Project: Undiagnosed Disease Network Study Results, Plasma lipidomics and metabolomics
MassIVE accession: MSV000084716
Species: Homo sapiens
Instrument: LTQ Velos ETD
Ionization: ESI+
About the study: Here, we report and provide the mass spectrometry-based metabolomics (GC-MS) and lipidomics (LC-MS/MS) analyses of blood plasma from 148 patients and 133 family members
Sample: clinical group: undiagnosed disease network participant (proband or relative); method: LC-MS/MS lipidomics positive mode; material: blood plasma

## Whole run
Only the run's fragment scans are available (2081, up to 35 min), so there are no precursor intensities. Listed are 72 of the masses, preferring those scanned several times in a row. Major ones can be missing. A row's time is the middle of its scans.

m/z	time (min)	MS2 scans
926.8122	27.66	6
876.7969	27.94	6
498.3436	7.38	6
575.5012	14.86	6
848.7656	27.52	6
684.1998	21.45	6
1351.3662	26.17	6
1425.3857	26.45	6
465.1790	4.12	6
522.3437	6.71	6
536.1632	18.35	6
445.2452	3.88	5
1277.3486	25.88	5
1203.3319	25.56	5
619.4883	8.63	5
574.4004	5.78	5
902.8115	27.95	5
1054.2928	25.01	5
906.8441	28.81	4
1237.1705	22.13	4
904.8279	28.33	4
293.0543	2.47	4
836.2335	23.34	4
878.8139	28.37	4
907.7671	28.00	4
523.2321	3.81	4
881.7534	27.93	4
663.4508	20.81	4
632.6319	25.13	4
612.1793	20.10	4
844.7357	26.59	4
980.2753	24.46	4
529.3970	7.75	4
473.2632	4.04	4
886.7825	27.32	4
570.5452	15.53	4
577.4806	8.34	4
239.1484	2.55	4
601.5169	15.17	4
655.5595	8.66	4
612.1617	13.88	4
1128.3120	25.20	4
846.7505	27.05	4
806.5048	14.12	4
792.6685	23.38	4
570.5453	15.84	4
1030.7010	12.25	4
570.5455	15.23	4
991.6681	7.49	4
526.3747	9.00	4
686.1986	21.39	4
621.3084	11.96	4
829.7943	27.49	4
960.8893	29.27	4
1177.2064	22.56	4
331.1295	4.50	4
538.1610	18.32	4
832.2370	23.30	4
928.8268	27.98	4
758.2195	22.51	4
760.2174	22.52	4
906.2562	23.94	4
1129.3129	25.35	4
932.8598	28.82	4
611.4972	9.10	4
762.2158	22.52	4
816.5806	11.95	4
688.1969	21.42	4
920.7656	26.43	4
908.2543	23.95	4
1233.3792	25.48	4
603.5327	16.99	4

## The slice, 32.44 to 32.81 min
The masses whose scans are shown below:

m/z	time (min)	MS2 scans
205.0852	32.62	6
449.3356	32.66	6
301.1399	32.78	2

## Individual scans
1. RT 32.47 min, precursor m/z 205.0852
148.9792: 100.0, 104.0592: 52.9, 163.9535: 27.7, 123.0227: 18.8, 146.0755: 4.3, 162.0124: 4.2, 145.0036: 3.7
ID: The ion is C12H13O3+. A better scan would help confirm this. Much of the strong signal is not assigned to this ion.

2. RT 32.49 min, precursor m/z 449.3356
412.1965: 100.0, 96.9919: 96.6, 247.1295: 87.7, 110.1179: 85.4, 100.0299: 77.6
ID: Tentative composition C26H45N2O4+. A better scan would help confirm this.

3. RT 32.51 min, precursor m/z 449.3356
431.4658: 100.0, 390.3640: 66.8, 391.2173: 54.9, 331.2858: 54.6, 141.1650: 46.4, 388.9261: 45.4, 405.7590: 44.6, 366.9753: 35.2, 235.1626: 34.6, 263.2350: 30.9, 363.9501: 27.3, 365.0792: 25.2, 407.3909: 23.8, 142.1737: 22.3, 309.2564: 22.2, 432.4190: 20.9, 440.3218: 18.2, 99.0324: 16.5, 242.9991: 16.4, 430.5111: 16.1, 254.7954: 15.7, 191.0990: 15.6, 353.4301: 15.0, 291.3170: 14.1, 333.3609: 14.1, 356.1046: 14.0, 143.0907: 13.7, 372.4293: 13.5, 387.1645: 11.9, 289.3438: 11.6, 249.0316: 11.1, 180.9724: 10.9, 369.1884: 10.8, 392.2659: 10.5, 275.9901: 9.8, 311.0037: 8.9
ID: Tentative composition C26H45N2O4+. A better scan would help confirm this. Much of the strong signal is not assigned to this ion.

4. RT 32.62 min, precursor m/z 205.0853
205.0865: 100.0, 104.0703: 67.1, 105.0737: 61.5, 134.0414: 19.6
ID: Tentative composition C12H13O3+. A better scan would help confirm this.

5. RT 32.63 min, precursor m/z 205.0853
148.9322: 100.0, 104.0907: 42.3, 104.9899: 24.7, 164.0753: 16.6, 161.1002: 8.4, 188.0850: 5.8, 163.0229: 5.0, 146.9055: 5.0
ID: Tentative composition C12H13O3+. A better scan would help confirm this. Much of the strong signal is not assigned to this ion.

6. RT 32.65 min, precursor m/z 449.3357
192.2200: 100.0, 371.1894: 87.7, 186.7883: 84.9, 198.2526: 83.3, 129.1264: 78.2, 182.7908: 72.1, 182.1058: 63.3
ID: Tentative composition C26H45N2O4+. A better scan would help confirm this.

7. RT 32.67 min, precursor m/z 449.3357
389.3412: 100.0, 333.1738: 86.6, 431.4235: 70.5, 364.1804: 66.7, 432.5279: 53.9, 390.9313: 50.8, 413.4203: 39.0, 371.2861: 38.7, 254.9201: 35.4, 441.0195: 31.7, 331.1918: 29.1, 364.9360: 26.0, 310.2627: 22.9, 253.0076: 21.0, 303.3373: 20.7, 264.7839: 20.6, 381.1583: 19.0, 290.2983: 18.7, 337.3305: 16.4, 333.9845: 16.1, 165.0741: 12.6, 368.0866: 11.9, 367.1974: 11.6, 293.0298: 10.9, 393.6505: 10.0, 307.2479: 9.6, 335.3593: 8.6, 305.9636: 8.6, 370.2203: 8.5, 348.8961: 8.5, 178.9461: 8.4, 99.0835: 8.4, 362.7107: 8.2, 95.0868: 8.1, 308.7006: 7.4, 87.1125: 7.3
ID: Tentative composition C26H45N2O4+. A better scan would help confirm this. Much of the strong signal is not assigned to this ion.

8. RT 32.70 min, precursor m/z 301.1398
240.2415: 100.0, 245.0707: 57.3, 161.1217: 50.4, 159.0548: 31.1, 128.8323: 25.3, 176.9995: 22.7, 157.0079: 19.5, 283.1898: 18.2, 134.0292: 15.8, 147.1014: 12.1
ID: Tentative composition C16H22NaO4+. A better scan would help confirm this.

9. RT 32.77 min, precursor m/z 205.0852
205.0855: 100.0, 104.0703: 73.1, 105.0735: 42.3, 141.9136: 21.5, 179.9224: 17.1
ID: Tentative composition C12H13O3+. A better scan would help confirm this.

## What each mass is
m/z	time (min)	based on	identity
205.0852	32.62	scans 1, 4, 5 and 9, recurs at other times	probably C12H13O3+ (the spectrum may be mixed) (perhaps background, or a peak's tail)
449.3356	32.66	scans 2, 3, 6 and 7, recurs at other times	tentatively C26H45N2O4+ (perhaps background, or a peak's tail)
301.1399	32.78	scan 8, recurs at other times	tentatively C16H22NaO4+ (perhaps background, or a peak's tail)